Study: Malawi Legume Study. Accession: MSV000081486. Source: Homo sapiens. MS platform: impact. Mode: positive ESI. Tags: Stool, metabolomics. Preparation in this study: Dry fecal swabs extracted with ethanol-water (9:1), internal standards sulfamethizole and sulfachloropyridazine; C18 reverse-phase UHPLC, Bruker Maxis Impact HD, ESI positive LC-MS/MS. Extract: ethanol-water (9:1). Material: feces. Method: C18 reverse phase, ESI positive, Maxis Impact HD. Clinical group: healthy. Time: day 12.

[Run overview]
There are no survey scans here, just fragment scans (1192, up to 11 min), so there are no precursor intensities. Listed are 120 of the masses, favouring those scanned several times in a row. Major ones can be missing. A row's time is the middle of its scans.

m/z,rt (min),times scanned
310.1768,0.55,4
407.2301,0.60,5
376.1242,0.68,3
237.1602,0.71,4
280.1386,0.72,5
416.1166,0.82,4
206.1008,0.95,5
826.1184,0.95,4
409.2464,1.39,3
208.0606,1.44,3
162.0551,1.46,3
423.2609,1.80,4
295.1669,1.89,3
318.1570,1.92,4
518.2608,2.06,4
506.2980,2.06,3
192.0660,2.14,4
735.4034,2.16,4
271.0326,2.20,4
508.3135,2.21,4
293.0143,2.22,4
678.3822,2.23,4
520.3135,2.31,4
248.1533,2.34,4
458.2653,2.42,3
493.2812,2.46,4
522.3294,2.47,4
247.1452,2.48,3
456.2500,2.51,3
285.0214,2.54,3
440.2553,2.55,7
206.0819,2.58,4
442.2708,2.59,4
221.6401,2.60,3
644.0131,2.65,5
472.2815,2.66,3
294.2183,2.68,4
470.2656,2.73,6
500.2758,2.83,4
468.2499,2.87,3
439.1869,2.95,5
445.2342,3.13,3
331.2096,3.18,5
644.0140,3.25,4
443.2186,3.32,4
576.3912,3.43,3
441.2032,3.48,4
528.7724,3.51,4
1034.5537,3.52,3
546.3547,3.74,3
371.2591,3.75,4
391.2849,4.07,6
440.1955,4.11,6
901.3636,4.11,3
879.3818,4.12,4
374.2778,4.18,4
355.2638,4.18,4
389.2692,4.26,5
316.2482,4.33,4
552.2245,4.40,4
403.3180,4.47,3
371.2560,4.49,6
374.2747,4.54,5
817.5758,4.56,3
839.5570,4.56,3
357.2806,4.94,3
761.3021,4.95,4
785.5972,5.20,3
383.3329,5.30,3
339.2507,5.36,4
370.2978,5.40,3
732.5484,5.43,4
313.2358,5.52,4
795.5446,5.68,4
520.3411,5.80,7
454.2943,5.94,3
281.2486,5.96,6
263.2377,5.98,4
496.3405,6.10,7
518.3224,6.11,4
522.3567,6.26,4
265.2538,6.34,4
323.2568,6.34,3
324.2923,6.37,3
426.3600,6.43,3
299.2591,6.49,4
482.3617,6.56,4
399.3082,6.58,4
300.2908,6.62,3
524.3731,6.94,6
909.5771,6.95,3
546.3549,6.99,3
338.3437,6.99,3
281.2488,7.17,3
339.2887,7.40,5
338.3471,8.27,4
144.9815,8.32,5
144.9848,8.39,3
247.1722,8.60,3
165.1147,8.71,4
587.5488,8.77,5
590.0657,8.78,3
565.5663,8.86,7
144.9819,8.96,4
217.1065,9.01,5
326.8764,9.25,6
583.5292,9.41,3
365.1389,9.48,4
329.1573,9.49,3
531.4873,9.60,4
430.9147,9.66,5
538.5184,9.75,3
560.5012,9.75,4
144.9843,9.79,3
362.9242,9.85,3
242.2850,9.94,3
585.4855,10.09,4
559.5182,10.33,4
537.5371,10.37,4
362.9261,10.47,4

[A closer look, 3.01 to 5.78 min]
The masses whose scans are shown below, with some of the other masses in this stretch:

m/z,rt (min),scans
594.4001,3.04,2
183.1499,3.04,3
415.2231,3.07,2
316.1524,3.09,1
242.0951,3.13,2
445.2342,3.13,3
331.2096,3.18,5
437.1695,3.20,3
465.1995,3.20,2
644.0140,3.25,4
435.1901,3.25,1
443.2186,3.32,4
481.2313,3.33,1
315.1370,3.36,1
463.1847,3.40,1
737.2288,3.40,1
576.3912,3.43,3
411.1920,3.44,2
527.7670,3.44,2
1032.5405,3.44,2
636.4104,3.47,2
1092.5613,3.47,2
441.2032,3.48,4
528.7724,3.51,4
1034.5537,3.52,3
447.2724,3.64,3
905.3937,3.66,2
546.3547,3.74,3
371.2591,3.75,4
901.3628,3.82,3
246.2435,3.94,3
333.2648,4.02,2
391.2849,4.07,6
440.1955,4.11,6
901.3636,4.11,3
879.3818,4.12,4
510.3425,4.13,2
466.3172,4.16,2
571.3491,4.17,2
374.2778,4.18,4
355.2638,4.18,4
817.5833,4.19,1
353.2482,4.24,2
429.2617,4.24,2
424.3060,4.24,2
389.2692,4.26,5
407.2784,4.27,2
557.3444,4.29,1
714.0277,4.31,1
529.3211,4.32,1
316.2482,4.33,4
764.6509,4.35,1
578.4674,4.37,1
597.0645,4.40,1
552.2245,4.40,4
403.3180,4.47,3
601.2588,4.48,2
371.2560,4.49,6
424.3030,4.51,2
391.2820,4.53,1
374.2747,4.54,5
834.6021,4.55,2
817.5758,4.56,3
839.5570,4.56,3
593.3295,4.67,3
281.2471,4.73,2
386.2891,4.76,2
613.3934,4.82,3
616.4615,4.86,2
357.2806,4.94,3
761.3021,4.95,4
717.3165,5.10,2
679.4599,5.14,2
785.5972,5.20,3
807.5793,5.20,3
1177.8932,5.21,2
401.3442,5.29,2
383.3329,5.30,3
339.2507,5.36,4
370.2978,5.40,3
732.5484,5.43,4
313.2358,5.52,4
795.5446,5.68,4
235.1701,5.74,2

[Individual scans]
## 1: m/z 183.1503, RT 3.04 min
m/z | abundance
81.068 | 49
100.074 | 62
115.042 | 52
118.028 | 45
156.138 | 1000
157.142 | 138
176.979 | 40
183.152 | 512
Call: Neutral losses: HCN to 156.138. Formula candidates: C10H19N2O+, score 0.14. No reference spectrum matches.

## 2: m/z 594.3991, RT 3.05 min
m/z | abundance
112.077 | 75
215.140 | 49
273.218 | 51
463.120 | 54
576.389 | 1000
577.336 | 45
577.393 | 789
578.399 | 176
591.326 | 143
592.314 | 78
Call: Tentative composition C33H56NO8+. (p = 0.77). Likely class: Steroids and steroid derivatives.
Annotated peaks:
  576.389 C33H54NO7+ (loss of H2O)
  112.077 C6H10NO+

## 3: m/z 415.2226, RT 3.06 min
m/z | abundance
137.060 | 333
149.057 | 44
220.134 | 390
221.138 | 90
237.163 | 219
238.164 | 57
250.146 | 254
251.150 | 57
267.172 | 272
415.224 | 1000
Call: Ion C23H31N2O5+, likely [M+H]+ of C23H30N2O5; structure open. (p = 0.96).
Annotated peaks:
  415.224 C23H31N2O5+ precursor
  250.146 C14H20NO3+
  220.134 C13H18NO2+
  149.057 C4H9N2O4+
  137.060 C8H9O2+
Possible structures for C23H30N2O5 [M+H]+ (probability):
  COc1cc(CCC(=O)NCCCCNC(=O)CCc2ccc(O)cc2)ccc1O (in silico), p=0.20
  not listed, p=0.80

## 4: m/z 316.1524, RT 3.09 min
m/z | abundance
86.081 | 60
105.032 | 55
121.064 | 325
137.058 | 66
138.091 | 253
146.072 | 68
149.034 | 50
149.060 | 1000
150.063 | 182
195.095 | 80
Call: Tentative composition C18H22NO4+. (p = 0.53).
Annotated peaks:
  149.060 C9H9O2+
  138.091 C8H12NO+
  137.058 C8H9O2+
  121.064 C8H9O+
  105.032 C7H5O+

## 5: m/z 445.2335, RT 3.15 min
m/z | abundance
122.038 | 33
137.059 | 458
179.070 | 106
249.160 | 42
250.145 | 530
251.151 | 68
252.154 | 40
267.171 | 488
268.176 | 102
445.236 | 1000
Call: [M+H]+ of C24H32N2O6; best candidate, uncertain: JBIR-94, COc1cc(CCC(=O)NCCCCNC(=O)CCc2ccc(O)c(OC)c2)ccc1O. (p = 0.66). Likely class: Phenols.
Annotated peaks:
  445.236 C24H33N2O6+ precursor
  267.171 C14H23N2O3+
  250.145 C14H20NO3+
  249.160 C14H21N2O2+
  179.070 C10H11O3+
  137.059 C8H9O2+
Possible structures for C24H32N2O6 [M+H]+ (probability):
  JBIR-94, COc1cc(CCC(=O)NCCCCNC(=O)CCc2ccc(O)c(OC)c2)ccc1O, p=0.66
  not listed, p=0.34

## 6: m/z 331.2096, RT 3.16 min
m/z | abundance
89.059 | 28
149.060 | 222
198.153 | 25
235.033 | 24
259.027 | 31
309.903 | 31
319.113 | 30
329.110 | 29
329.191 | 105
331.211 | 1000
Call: Small ions: 89.059 C4H9O2+. No confident formula. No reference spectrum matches.

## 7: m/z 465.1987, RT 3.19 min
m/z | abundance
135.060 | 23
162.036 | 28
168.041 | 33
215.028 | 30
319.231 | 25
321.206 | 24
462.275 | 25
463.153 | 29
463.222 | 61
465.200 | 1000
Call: Tentative composition C24H30N2NaO6+. This ion alone may not settle the call.

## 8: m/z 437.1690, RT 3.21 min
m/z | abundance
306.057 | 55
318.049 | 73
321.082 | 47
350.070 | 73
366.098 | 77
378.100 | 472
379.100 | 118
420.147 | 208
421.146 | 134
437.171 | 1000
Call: Tentative composition C24H25N2O6+. A better scan would help confirm this. (p = 0.73).
Annotated peaks:
  437.171 C24H25N2O6+ precursor
  420.147 C24H22NO6+ (loss of NH3)
  378.100 C21H16NO6+ (loss of C3H9N)
  366.098 C20H16NO6+ (loss of C4H9N)
  350.070 C19H12NO6+ (loss of C5H13N)

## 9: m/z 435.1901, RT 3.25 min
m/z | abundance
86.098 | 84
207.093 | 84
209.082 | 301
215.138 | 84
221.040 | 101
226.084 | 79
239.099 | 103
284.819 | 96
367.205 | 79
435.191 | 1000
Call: Tentative composition C23H28N2NaO5+. This ion alone may not settle the call. (p = 0.83).
Annotated peaks:
  435.191 C23H28N2NaO5+ precursor
  367.205 C22H27N2O3+ (loss of CHNaO2)
  239.099 C9H16N2NaO4+
  209.082 C11H13O4+
  207.093 C14H11N2+

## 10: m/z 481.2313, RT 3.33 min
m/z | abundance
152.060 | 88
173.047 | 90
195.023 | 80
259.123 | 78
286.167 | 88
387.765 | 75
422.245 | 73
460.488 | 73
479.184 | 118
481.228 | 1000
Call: Tentative composition C25H34N2NaO6+. This ion alone may not settle the call. (p = 0.67).
Annotated peaks:
  481.228 C25H34N2NaO6+ precursor
  286.167 C14H24NO5+

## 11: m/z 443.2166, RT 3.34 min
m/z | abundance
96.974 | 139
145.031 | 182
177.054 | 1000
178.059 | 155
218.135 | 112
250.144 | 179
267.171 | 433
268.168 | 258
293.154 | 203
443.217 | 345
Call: Tentative composition C24H31N2O6+. A better scan would help confirm this. (p = 0.89).
Annotated peaks:
  443.217 C24H31N2O6+ precursor
  293.154 C20H21O2+
  268.168 C18H22NO+
  267.171 C14H23N2O3+
  250.144 C14H20NO3+
  177.054 C10H9O3+

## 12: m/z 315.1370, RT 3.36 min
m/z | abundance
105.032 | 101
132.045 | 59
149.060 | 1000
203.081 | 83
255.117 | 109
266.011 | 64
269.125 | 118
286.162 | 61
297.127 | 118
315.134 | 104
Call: Ion C17H19N2O4+, likely [M+H]+ of C17H18N2O4; structure open. A better scan would help confirm this. (p = 0.84).
Annotated peaks:
  315.134 C17H19N2O4+ precursor
  203.081 C11H11N2O2+
  149.060 C9H9O2+
  132.045 C8H6NO+
  105.032 C7H5O+

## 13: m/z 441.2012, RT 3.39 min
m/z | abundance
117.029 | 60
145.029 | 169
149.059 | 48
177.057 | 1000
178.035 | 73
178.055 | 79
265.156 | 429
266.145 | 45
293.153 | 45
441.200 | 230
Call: C24H28N2O6, [M+H]+: Diferuloyl putrescine or an isomer (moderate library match). COc1cc(C=CC(=O)NCCCCNC(=O)C=Cc2ccc(O)c(OC)c2)ccc1O.
Annotated peaks:
  441.200 C24H29N2O6+ precursor
  177.057 C10H9O3+
  149.059 C9H9O2+
  145.029 C9H5O2+
  117.029 C3H5N2O3+

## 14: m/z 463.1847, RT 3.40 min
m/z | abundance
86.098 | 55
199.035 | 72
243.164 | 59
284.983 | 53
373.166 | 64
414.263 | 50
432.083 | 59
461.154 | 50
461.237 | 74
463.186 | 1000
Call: Comes out with scan 13, and the two masses fit one molecule, C24H28N2O6, as [M+H]+ there and [M+Na]+ here. That would make the ion C24H28N2NaO6+.

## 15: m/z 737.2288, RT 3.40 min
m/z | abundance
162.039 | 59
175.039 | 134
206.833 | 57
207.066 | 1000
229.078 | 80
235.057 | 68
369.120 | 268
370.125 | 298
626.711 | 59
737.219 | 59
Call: Tentative composition C34H41O18+. (p = 0.70).
Annotated peaks:
  369.120 C17H21O9+
  207.066 C11H11O4+
  175.039 C10H7O3+
Possible structures for C34H42O19 [M+H-H2O]+ (probability):
  3',6-Disinapoylsucrose, COc1cc(C=CC(=O)OCC2OC(OC3(CO)OC(CO)C(O)C3OC(=O)C=Cc3cc(OC)c(O)c(OC)c3)C(O)C(O)C2O)cc(OC)c1O, p=0.10
  not listed, p=0.90

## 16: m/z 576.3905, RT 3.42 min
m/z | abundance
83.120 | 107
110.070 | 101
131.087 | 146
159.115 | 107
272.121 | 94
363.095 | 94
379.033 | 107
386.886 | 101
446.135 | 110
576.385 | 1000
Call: Tentative composition C33H54NO7+. A better scan would help confirm this.

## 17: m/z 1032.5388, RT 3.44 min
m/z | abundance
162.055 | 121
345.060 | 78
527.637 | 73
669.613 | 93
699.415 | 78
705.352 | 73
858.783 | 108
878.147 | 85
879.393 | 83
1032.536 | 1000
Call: Tentative composition C50H82NO21+. A better scan would help confirm this.

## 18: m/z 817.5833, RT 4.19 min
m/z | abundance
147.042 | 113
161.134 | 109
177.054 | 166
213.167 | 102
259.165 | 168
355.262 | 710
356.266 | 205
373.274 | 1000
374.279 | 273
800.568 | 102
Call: Composition C48H81O10+; not identified further. (p = 0.92).
Annotated peaks:
  373.274 C24H37O3+
  355.262 C24H35O2+
  177.054 C10H9O3+
  147.042 C9H7O2+

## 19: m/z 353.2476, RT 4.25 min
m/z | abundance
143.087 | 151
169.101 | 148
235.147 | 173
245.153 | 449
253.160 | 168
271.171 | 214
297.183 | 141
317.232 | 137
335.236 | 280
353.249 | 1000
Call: Composition C24H33O2+; not identified further. Possibly formed in the source. (p = 1.00).
Annotated peaks:
  353.249 C24H33O2+ precursor
  335.236 C24H31O+ (loss of H2O)
  297.183 C20H25O2+ (loss of C4H8)
  271.171 C18H23O2+ (loss of C6H10)
  253.160 C18H21O+
  245.153 C16H21O2+
  235.147 C18H19+
  169.101 C13H13+
  143.087 C11H11+

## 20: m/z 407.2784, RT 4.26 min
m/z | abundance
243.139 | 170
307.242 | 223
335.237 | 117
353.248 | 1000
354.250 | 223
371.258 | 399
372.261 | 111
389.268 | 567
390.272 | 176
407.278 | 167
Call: Formula C24H38O5, ion [M+H]+. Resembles 3-alpha-7-beta-12-keto (CC(CCC(=O)O)C1CCC2C3C(O)CC4CC(O)CCC4(C)C3CC(=O)C12C) but not peak for peak; possibly an isomer. The spectrum does not separate it from 7-Ketodeoxycholic acid (CC(CCC(=O)O)C1CCC2C3C(=O)CC4CC(O)CCC4(C)C3CC(O)C12C).
Annotated peaks:
  407.278 C24H39O5+ precursor
  389.268 C24H37O4+ (loss of H2O)
  371.258 C24H35O3+ (loss of 2 H2O)
  353.248 C24H33O2+ (loss of 3 H2O)
  335.237 C24H31O+
  307.242 C23H31+

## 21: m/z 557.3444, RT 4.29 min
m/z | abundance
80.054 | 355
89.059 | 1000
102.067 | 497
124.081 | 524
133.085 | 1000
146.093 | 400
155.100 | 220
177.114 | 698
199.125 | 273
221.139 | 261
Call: Small ions: 89.059 C4H9O2+. Possible markers: 89.059 (polyethylene glycol unit). No confident formula. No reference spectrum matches.

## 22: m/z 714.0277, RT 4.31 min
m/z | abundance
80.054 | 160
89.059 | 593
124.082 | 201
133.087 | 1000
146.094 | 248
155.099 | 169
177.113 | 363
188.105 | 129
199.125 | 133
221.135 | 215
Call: Small ions: 89.059 C4H9O2+. Possible markers: 89.059 (polyethylene glycol unit). No confident formula. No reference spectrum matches.

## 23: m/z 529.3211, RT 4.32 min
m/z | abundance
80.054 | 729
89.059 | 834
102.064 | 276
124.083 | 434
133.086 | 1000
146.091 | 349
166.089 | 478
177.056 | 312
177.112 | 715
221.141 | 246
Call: Tentative composition C24H49O12+. (p = 0.55).
Annotated peaks:
  177.112 C8H17O4+
  177.056 C10H9O3+
  133.086 C6H13O3+
  89.059 C4H9O2+

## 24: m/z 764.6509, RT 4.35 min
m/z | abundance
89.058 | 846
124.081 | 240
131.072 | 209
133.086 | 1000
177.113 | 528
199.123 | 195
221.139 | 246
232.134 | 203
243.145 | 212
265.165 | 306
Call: Small ions: 89.058 C4H9O2+. Possible markers: 89.058 (polyethylene glycol unit). No confident formula. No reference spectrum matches.

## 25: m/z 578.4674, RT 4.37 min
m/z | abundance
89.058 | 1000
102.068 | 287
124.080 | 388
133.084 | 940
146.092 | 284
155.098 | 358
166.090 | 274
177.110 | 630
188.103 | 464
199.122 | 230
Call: No confident formula. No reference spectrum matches.

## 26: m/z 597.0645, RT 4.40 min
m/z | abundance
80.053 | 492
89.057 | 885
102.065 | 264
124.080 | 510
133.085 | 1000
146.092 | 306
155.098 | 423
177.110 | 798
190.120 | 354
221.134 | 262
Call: Small ions: 102.065 C3H8N3O+. No confident formula. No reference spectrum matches.

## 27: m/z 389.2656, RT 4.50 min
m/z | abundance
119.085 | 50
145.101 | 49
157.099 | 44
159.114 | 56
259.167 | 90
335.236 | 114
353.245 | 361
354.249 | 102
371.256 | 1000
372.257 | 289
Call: This mass peaks at the same time as that of scan 20, and together they fit one molecule, C24H38O5, as [M+H]+ there and [M+H-H2O]+ here. That would make the ion C24H37O4+.
Annotated peaks:
  371.256 C24H35O3+ (loss of H2O)
  353.245 C24H33O2+ (loss of 2 H2O)
  335.236 C24H31O+ (loss of 3 H2O)
  259.167 C17H23O2+
  145.101 C11H13+
  119.085 C9H11+

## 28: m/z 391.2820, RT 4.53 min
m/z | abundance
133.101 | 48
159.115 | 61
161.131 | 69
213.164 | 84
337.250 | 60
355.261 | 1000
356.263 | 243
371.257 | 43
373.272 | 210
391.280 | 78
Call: [M+H-H2O]+, C24H40O5, CC(CCC(=O)O)C1CCC2C3C(O)CC4CC(O)CCC4(C)C3CC(O)C12C, cholic acid [level 2] Could also be 1beta,3alpha,7alpha-Trihydroxy-5beta-cholan-24-oic Acid (CC(CCC(=O)O)C1CCC2C3C(O)CC4CC(O)CC(O)C4(C)C3CCC12C).
Annotated peaks:
  391.280 C24H39O4+ precursor
  373.272 C24H37O3+ (loss of H2O)
  355.261 C24H35O2+ (loss of 2 H2O)
  337.250 C24H33O+ (loss of 3 H2O)
  213.164 C16H21+
  161.131 C12H17+
  159.115 C12H15+
  133.101 C10H13+

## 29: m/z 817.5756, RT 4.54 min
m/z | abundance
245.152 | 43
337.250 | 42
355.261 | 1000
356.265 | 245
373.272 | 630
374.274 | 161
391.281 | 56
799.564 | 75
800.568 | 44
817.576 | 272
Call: Elutes with scan 28, and the two masses fit one molecule, C24H40O5, as [M+H-H2O]+ there and [2M+H]+ here. That would make the ion C48H81O10+.
Annotated peaks:
  817.576 C48H81O10+ precursor
  799.564 C48H79O9+ (loss of H2O)
  391.281 C24H39O4+
  373.272 C24H37O3+
  355.261 C24H35O2+
  337.250 C24H33O+
  245.152 C16H21O2+

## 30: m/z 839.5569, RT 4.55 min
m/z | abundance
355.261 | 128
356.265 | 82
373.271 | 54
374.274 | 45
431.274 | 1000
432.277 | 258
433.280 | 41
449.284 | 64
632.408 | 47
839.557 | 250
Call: Elutes with scan 28, and together they fit one molecule, C24H40O5, as [M+H-H2O]+ there and [2M+Na]+ here. The ion is then C48H80NaO10+.

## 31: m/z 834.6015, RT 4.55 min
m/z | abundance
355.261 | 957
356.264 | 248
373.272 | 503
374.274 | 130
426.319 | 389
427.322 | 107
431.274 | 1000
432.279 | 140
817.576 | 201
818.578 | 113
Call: Elutes with scan 28, and the two masses fit one molecule, C24H40O5, as [M+H-H2O]+ there and [2M+NH4]+ here. That would make the ion C48H84NO10+.
Annotated peaks:
  818.578 C47H80NO10+ (loss of CH4)
  817.576 C48H81O10+ (loss of NH3)
  431.274 C33H35+
  373.272 C24H37O3+
  355.261 C24H35O2+

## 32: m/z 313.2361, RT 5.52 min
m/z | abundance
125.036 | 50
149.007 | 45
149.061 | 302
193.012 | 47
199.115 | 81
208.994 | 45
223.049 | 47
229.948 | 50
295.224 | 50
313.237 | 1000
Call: Tentative composition C18H33O4+. A better scan would help confirm this.

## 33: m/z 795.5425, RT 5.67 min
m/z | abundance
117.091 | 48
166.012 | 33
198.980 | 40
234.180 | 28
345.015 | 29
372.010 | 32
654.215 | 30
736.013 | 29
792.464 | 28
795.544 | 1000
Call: Tentative composition C39H80NaO14+. This ion alone may not settle the call.

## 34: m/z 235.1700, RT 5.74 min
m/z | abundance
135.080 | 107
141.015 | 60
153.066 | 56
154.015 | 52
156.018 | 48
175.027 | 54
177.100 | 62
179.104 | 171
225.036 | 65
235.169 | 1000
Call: Tentative composition C15H23O2+. A better scan would help confirm this.

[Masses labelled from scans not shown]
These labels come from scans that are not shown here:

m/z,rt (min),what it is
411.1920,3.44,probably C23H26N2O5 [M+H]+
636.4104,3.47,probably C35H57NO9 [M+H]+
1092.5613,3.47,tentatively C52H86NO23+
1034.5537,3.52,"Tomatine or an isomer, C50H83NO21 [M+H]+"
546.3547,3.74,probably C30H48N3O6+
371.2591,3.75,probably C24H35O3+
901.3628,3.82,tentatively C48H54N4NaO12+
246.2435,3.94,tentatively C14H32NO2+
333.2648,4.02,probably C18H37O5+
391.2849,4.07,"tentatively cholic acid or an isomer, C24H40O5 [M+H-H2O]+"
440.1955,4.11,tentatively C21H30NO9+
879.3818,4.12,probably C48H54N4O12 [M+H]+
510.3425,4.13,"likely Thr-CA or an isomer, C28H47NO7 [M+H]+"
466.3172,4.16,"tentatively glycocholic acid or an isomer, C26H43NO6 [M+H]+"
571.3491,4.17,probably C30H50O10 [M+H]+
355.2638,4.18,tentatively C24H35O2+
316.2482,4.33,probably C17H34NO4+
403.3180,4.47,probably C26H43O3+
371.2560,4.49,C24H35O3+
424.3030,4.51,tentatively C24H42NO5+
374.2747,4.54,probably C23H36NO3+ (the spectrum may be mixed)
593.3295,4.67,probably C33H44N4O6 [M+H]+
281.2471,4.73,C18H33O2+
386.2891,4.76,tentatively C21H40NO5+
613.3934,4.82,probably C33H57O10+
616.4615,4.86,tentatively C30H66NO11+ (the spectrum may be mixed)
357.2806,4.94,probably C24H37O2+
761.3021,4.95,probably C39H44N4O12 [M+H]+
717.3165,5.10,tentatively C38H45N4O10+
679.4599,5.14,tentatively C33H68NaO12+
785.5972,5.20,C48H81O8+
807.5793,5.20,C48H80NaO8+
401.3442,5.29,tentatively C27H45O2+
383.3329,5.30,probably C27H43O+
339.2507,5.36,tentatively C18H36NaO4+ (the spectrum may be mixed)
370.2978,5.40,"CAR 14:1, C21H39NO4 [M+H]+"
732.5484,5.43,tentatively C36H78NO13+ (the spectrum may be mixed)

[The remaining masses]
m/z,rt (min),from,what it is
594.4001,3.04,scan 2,tentatively C33H56NO8+
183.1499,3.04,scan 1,unassigned
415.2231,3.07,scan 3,probably C23H30N2O5 [M+H]+
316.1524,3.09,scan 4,tentatively C18H22NO4+
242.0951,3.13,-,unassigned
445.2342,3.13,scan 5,"tentatively JBIR-94, C24H32N2O6 [M+H]+"
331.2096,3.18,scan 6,unassigned
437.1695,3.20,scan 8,tentatively C24H25N2O6+
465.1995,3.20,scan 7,tentatively C24H30N2NaO6+
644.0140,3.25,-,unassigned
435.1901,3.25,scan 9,tentatively C23H28N2NaO5+
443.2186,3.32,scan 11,tentatively C24H31N2O6+
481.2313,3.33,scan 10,tentatively C25H34N2NaO6+
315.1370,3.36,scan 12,probably C17H18N2O4 [M+H]+
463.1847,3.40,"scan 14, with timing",probably [M+Na]+ of the molecule that gives 441.2032 (tentatively Diferuloyl putrescine or an isomer)
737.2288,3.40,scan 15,tentatively C34H41O18+
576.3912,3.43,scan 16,tentatively C33H54NO7+
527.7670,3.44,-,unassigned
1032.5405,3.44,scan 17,tentatively C50H82NO21+
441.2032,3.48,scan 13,"tentatively Diferuloyl putrescine or an isomer, C24H28N2O6 [M+H]+"
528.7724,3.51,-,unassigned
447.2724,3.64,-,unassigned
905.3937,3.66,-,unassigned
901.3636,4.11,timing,probably [M+Na]+ of the molecule that gives 879.3818 (C48H54N4O12)
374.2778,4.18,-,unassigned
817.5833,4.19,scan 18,C48H81O10+
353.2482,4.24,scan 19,C24H33O2+
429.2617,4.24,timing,probably [M+Na]+ of the molecule that gives 407.2784 (tentatively 3-alpha-7-beta-12-keto or an isomer)
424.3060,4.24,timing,probably [M+NH4]+ of the molecule that gives 407.2784 (tentatively 3-alpha-7-beta-12-keto or an isomer)
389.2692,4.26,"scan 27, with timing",probably [M+H-H2O]+ of the molecule that gives 407.2784 (tentatively 3-alpha-7-beta-12-keto or an isomer)
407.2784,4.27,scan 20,"tentatively 3-alpha-7-beta-12-keto or an isomer, C24H38O5 [M+H]+"
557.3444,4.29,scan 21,unassigned
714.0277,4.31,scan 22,unassigned
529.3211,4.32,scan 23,tentatively C24H49O12+
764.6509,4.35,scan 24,unassigned
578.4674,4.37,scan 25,unassigned
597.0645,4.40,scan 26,unassigned
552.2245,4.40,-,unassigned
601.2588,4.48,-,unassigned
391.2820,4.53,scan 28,"putatively cholic acid or an isomer, C24H40O5 [M+H-H2O]+"
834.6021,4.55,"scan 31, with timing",probably [2M+NH4]+ of the molecule that gives 391.2820 (putatively cholic acid or an isomer)
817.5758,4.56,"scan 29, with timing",probably [2M+H]+ of the molecule that gives 391.2820 (putatively cholic acid or an isomer)
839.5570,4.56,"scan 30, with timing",probably [2M+Na]+ of the molecule that gives 391.2820 (putatively cholic acid or an isomer)
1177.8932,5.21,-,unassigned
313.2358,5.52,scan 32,tentatively C18H33O4+
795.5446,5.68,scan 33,tentatively C39H80NaO14+
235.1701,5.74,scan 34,tentatively C15H23O2+

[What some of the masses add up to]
- At 3.48 min, 2 masses probably come from one molecule, tentatively Diferuloyl putrescine or an isomer (C24H28N2O6): 441.2032 [M+H]+ and 463.1847 [M+Na]+.
- At 4.12 min, 2 masses probably come from one molecule, C48H54N4O12: 879.3818 [M+H]+ and 901.3636 [M+Na]+.
- At 4.27 min, 4 masses probably come from one molecule, tentatively 3-alpha-7-beta-12-keto or an isomer (C24H38O5): 407.2784 [M+H]+, 429.2617 [M+Na]+, 424.3060 [M+NH4]+ and 389.2692 [M+H-H2O]+.
- At 4.53 min, 4 masses probably come from one molecule, putatively cholic acid or an isomer (C24H40O5): 391.2820 [M+H-H2O]+, 817.5758 [2M+H]+, 839.5570 [2M+Na]+ and 834.6021 [2M+NH4]+.